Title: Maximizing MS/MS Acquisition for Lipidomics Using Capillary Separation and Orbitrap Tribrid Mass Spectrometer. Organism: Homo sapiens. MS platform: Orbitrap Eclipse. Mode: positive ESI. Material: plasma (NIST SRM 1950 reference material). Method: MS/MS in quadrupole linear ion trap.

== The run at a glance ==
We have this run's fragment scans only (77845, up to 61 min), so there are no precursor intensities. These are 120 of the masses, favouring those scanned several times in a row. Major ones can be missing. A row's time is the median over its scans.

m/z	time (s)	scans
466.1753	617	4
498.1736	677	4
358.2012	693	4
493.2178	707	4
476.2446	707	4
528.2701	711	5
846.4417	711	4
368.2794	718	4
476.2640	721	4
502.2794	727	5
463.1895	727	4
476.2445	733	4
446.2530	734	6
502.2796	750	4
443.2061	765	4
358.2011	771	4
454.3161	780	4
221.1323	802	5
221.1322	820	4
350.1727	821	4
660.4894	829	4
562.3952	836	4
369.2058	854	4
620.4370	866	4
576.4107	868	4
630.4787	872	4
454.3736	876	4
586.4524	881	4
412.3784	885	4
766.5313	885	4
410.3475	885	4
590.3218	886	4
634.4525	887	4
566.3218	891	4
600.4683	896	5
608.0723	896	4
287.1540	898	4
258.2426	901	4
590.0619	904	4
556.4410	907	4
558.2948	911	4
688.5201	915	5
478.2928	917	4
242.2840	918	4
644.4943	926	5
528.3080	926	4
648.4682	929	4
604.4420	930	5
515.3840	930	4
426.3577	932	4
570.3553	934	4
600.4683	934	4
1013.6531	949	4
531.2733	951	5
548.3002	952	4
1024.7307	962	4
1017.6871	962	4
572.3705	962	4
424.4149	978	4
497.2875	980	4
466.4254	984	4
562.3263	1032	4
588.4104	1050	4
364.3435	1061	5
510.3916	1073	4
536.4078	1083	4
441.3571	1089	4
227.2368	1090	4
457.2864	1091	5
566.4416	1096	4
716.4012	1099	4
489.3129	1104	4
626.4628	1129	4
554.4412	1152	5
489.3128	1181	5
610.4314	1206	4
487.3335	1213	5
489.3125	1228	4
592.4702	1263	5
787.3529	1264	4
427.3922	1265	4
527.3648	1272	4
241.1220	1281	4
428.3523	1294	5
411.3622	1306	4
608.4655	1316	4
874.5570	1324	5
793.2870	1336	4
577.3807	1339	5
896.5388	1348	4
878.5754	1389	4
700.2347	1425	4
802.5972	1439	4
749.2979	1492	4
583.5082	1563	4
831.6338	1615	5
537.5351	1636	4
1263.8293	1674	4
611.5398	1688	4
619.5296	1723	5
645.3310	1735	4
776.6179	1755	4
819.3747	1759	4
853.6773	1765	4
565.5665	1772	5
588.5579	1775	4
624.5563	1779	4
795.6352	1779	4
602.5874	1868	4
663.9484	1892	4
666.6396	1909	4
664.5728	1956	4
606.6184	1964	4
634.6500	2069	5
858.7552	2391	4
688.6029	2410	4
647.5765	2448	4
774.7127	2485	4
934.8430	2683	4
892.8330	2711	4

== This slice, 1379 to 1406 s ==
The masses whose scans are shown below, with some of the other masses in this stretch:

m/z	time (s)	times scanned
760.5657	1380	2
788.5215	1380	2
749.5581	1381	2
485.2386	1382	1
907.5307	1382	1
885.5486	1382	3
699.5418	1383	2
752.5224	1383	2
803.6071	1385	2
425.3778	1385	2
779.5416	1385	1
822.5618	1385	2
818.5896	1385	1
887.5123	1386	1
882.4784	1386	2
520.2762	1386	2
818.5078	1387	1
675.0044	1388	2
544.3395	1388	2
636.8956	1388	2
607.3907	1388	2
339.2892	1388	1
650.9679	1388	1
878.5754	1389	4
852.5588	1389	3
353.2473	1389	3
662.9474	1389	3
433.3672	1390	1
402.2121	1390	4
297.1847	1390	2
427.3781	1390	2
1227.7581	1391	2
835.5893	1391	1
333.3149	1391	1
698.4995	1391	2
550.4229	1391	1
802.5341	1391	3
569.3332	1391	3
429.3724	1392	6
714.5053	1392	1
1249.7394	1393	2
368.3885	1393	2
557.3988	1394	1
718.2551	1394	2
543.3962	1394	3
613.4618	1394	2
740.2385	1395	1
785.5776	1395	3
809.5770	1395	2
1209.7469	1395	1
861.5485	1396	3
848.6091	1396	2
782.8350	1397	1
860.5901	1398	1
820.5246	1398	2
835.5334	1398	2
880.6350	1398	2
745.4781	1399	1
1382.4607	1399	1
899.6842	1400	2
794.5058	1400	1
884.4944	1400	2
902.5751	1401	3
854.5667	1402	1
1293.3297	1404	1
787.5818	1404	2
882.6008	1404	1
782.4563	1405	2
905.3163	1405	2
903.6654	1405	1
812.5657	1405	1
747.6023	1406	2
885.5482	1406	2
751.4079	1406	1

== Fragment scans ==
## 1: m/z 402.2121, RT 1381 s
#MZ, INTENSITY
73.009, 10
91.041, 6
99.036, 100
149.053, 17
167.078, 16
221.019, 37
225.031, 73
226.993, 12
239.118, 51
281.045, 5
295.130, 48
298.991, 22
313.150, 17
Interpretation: Reads as siloxane background ion. A better scan would help confirm this.

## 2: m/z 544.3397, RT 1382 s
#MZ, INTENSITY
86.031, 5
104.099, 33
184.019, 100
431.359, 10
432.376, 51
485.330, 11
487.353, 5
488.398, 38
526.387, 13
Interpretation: Best ion formula, uncertain: C26H52NNaO7P+. This ion alone may not settle the call. Much of the strong signal is not assigned to this ion.

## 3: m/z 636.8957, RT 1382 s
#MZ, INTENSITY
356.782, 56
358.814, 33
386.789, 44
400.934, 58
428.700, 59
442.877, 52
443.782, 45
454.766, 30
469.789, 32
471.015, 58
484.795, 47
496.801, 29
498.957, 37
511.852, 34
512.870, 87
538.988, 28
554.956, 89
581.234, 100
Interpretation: Reads as inorganic or metal-containing ion.

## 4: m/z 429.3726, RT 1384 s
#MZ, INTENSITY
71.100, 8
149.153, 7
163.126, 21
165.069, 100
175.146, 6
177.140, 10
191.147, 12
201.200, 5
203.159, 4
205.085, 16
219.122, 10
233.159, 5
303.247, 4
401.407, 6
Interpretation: Best ion formula, uncertain: C29H49O2+.

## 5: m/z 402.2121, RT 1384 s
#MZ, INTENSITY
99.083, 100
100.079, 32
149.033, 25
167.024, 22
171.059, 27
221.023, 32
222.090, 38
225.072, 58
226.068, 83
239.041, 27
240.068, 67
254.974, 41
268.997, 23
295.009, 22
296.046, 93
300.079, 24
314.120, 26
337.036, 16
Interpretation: Reads as siloxane background ion. A better scan would help confirm this.

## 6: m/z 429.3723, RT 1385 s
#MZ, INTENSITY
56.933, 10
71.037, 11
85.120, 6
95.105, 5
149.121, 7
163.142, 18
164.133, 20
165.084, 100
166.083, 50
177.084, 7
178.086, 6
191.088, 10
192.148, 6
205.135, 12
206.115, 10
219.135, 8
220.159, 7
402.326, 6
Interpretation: Composition C29H49O2+; not identified further. A better scan would help confirm this. Much of the strong signal is not assigned to this ion.

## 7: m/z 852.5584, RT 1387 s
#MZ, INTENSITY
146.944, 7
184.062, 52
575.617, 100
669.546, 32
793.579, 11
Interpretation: Best ion formula, uncertain: C43H83NO13P+. A better scan would help confirm this.

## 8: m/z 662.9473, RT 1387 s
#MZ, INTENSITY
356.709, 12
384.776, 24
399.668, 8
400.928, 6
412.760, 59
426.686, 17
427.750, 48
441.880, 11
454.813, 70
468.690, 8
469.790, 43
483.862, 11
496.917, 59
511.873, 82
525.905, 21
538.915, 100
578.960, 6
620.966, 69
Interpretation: Reads as inorganic or metal-containing ion.

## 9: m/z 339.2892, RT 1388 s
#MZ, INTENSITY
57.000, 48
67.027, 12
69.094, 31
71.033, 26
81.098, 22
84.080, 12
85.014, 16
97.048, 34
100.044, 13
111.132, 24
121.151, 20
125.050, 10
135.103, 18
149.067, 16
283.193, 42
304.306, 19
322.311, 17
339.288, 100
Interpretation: Unknown.

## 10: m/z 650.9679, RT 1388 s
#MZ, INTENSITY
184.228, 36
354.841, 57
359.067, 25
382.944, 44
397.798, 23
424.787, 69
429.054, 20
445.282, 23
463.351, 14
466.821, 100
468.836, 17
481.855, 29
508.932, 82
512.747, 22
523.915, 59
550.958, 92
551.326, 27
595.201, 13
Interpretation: Reads as inorganic or metal-containing ion.

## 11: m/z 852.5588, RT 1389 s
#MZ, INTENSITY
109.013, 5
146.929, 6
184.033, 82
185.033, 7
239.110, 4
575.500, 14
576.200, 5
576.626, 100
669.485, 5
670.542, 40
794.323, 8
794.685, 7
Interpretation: Best ion formula, uncertain: C43H83NO13P+. A better scan would help confirm this.

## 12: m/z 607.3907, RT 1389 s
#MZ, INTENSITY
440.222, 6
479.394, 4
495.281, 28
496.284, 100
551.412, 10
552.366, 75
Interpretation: Best ion formula, uncertain: C38H56O4P+. A better scan would help confirm this. Much of the strong signal is not assigned to this ion.

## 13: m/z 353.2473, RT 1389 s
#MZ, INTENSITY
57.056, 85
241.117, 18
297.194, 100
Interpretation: Composition C24H33O2+; not identified further. A better scan would help confirm this. Much of the strong signal is not assigned to this ion.

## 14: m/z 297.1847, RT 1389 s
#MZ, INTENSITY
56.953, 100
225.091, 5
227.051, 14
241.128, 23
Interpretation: Composition C20H25O2+; not identified further. A better scan would help confirm this. Much of the strong signal is not assigned to this ion.

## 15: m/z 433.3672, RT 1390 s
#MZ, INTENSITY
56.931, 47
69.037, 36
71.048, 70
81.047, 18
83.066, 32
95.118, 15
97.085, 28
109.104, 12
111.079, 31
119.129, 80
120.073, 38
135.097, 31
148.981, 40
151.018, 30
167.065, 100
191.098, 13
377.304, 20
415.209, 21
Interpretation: Neutral losses: C4H8 to 377.304.

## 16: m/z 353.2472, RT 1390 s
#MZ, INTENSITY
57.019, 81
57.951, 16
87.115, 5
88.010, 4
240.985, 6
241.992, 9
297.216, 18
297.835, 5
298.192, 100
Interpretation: Composition C24H33O2+; not identified further. A better scan would help confirm this. Much of the strong signal is not assigned to this ion.

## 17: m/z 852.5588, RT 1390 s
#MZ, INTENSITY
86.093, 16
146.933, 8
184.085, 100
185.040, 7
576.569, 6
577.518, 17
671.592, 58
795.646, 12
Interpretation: Probably PI 34:2, C43H79O13P, as [M+NH4]+. A better scan would help confirm this.
Peak assignments: m/z 576.569 C38H74NO2+ | m/z 577.518 C37H69O4+

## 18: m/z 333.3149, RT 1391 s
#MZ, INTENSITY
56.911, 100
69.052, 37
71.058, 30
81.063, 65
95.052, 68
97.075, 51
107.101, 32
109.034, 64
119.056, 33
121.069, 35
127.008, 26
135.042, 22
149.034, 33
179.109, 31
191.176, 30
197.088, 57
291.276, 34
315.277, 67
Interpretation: No confident match or formula.

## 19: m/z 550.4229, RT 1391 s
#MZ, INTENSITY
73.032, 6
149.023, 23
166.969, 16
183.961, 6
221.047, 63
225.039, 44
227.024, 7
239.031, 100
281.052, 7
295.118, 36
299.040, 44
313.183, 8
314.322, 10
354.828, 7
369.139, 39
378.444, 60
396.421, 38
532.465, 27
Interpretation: Best ion formula, uncertain: C29H61NO6P+.

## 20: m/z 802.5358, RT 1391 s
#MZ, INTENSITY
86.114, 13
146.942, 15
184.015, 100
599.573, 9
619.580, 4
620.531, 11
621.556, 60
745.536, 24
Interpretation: Ion C44H78NNaO8P+, likely [M+Na]+ of C44H78NO8P; structure open. A better scan would help confirm this.
Peak assignments: m/z 621.556 C41H74NaO2+

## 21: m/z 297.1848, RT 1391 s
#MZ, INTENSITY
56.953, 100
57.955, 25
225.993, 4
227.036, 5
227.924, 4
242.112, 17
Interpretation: Composition C20H25O2+; not identified further. A better scan would help confirm this. Much of the strong signal is not assigned to this ion.

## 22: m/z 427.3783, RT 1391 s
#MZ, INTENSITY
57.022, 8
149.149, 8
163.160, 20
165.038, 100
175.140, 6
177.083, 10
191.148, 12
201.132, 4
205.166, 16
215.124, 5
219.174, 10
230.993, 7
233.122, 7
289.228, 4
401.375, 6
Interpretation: Composition C26H51O4+; not identified further. A better scan would help confirm this. Much of the strong signal is not assigned to this ion.

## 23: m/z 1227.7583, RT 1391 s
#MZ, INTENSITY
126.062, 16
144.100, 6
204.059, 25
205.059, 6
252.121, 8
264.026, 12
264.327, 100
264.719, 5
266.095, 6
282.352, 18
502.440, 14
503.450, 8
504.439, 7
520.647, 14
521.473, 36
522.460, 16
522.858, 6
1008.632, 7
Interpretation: Composition C60H111N2O23+; not identified further. A better scan would help confirm this. Much of the strong signal is not assigned to this ion.

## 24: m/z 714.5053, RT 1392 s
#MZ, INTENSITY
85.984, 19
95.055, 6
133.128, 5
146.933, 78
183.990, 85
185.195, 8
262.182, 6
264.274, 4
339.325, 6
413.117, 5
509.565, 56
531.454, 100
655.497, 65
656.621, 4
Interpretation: Probably PC 29:0, C37H74NO8P, as [M+Na]+. This ion alone may not settle the call.
Peak assignments: m/z 339.325 C22H43O2+ | m/z 509.565 C35H73O+

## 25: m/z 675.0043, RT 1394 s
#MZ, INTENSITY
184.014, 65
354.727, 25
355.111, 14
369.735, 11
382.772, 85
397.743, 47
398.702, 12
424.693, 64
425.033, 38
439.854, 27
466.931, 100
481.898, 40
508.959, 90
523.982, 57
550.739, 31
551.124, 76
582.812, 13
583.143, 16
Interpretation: Reads as inorganic or metal-containing ion.

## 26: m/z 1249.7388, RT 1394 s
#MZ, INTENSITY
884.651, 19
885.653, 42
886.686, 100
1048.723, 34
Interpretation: [M+Na]+ of C60H110N2O23; a weak lead is CCCCCCCCCCCCCC=CC(O)C(COC1OC(CO)C(OC2OC(CO)C(OC3OC(CO)C(O)C(O)C3NC(C)=O)C(OC3OC(CO)C(O)C(O)C3O)C2O)C(O)C1O)NC(=O)CCCCCCCCCCCCCCC or something close to it. Class: Sphingolipids. A better scan would help confirm this.
Peak assignments: m/z 885.653 C50H90N2NaO9+

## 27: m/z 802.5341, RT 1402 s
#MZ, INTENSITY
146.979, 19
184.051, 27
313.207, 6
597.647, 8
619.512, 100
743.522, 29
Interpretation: Best ion formula, uncertain: C44H78NNaO8P+. A better scan would help confirm this.

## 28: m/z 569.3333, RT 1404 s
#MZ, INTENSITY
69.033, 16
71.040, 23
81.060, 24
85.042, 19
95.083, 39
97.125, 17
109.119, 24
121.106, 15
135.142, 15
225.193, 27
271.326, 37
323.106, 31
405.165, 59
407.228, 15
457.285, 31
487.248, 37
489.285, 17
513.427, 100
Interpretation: Unassigned.

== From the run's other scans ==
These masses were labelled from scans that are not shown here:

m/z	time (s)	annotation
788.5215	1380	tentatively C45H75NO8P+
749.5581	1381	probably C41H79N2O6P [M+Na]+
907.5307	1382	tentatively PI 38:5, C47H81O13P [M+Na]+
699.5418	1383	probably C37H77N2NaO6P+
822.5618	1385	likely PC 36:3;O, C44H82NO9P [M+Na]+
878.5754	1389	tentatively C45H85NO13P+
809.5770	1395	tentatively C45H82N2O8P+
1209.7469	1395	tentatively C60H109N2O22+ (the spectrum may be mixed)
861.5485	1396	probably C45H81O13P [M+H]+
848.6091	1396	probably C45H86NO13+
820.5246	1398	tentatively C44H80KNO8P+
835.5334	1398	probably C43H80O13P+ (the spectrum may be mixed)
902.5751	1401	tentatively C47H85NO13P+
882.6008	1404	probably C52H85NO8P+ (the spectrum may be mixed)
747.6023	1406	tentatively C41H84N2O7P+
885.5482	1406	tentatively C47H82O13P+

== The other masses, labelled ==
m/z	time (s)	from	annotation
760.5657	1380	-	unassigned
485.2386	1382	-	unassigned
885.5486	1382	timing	probably [M+H]+ of the molecule that gives 907.5307 (tentatively PI 38:5)
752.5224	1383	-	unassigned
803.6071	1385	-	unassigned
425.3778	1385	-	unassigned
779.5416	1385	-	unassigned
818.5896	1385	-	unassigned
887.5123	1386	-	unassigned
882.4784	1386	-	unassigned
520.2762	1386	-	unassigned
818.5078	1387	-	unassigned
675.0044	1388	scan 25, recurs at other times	probably an inorganic or metal-containing ion (perhaps background, or a peak's tail)
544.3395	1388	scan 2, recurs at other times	tentatively C26H52NNaO7P+ (the spectrum may be mixed) (perhaps background, or a peak's tail)
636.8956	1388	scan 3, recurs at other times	probably an inorganic or metal-containing ion (perhaps background, or a peak's tail)
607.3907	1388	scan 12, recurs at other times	tentatively C38H56O4P+ (the spectrum may be mixed) (perhaps background, or a peak's tail)
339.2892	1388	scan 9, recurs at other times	unassigned (perhaps background, or a peak's tail)
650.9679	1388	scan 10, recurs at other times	probably an inorganic or metal-containing ion (perhaps background, or a peak's tail)
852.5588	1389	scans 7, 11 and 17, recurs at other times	likely PI 34:2, C43H79O13P [M+NH4]+ (perhaps background, or a peak's tail)
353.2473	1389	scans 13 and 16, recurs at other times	probably C24H33O2+ (the spectrum may be mixed) (perhaps background, or a peak's tail)
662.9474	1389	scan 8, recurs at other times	probably an inorganic or metal-containing ion (perhaps background, or a peak's tail)
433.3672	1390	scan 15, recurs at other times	unassigned (perhaps background, or a peak's tail)
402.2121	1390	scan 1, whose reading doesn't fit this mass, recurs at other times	unassigned (perhaps background, or a peak's tail)
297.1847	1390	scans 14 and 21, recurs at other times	probably C20H25O2+ (the spectrum may be mixed) (perhaps background, or a peak's tail)
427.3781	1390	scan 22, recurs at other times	probably C26H51O4+ (the spectrum may be mixed) (perhaps background, or a peak's tail)
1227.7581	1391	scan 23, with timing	probably [M+H]+ of the molecule that gives 1249.7394 (C60H110N2O23)
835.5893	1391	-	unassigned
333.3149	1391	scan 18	unassigned
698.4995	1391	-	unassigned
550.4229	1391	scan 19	tentatively C29H61NO6P+
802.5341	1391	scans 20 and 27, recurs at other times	probably C44H78NO8P [M+Na]+ (perhaps background, or a peak's tail)
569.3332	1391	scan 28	unassigned
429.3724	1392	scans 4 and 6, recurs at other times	tentatively C29H49O2+ (perhaps background, or a peak's tail)
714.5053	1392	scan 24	likely PC 29:0, C37H74NO8P [M+Na]+
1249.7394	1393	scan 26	tentatively CCCCCCCCCCCCCC=CC(O)C(COC1OC(CO)C(OC2OC(CO)C(OC3OC(CO)C(O)C(O)C3NC(C)=O)C(OC3OC(CO)C(O)C(O)C3O)C2O)C(O)C1O)NC(=O)CCCCCCCCCCCCCCC or an isomer, C60H110N2O23 [M+Na]+
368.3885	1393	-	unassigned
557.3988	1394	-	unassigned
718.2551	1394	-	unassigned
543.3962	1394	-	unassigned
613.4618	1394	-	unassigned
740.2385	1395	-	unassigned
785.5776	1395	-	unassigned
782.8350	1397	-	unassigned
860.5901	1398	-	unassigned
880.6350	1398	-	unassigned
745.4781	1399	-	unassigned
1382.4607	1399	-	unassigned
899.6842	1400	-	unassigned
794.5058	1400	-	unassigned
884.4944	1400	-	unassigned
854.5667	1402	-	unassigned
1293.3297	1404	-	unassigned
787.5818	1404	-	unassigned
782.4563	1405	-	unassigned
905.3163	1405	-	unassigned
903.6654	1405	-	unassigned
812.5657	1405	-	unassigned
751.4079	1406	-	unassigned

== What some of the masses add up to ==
- At 1382 s, 2 masses probably come from one molecule, tentatively PI 38:5 (C47H81O13P): 907.5307 [M+Na]+ and 885.5486 [M+H]+.
- At 1393 s, 2 masses probably come from one molecule, tentatively CCCCCCCCCCCCCC=CC(O)C(COC1OC(CO)C(OC2OC(CO)C(OC3OC(CO)C(O)C(O)C3NC(C)=O)C(OC3OC(CO)C(O)C(O)C3O)C2O)C(O)C1O)NC(=O)CCCCCCCCCCCCCCC or an isomer (C60H110N2O23): 1249.7394 [M+Na]+ and 1227.7581 [M+H]+.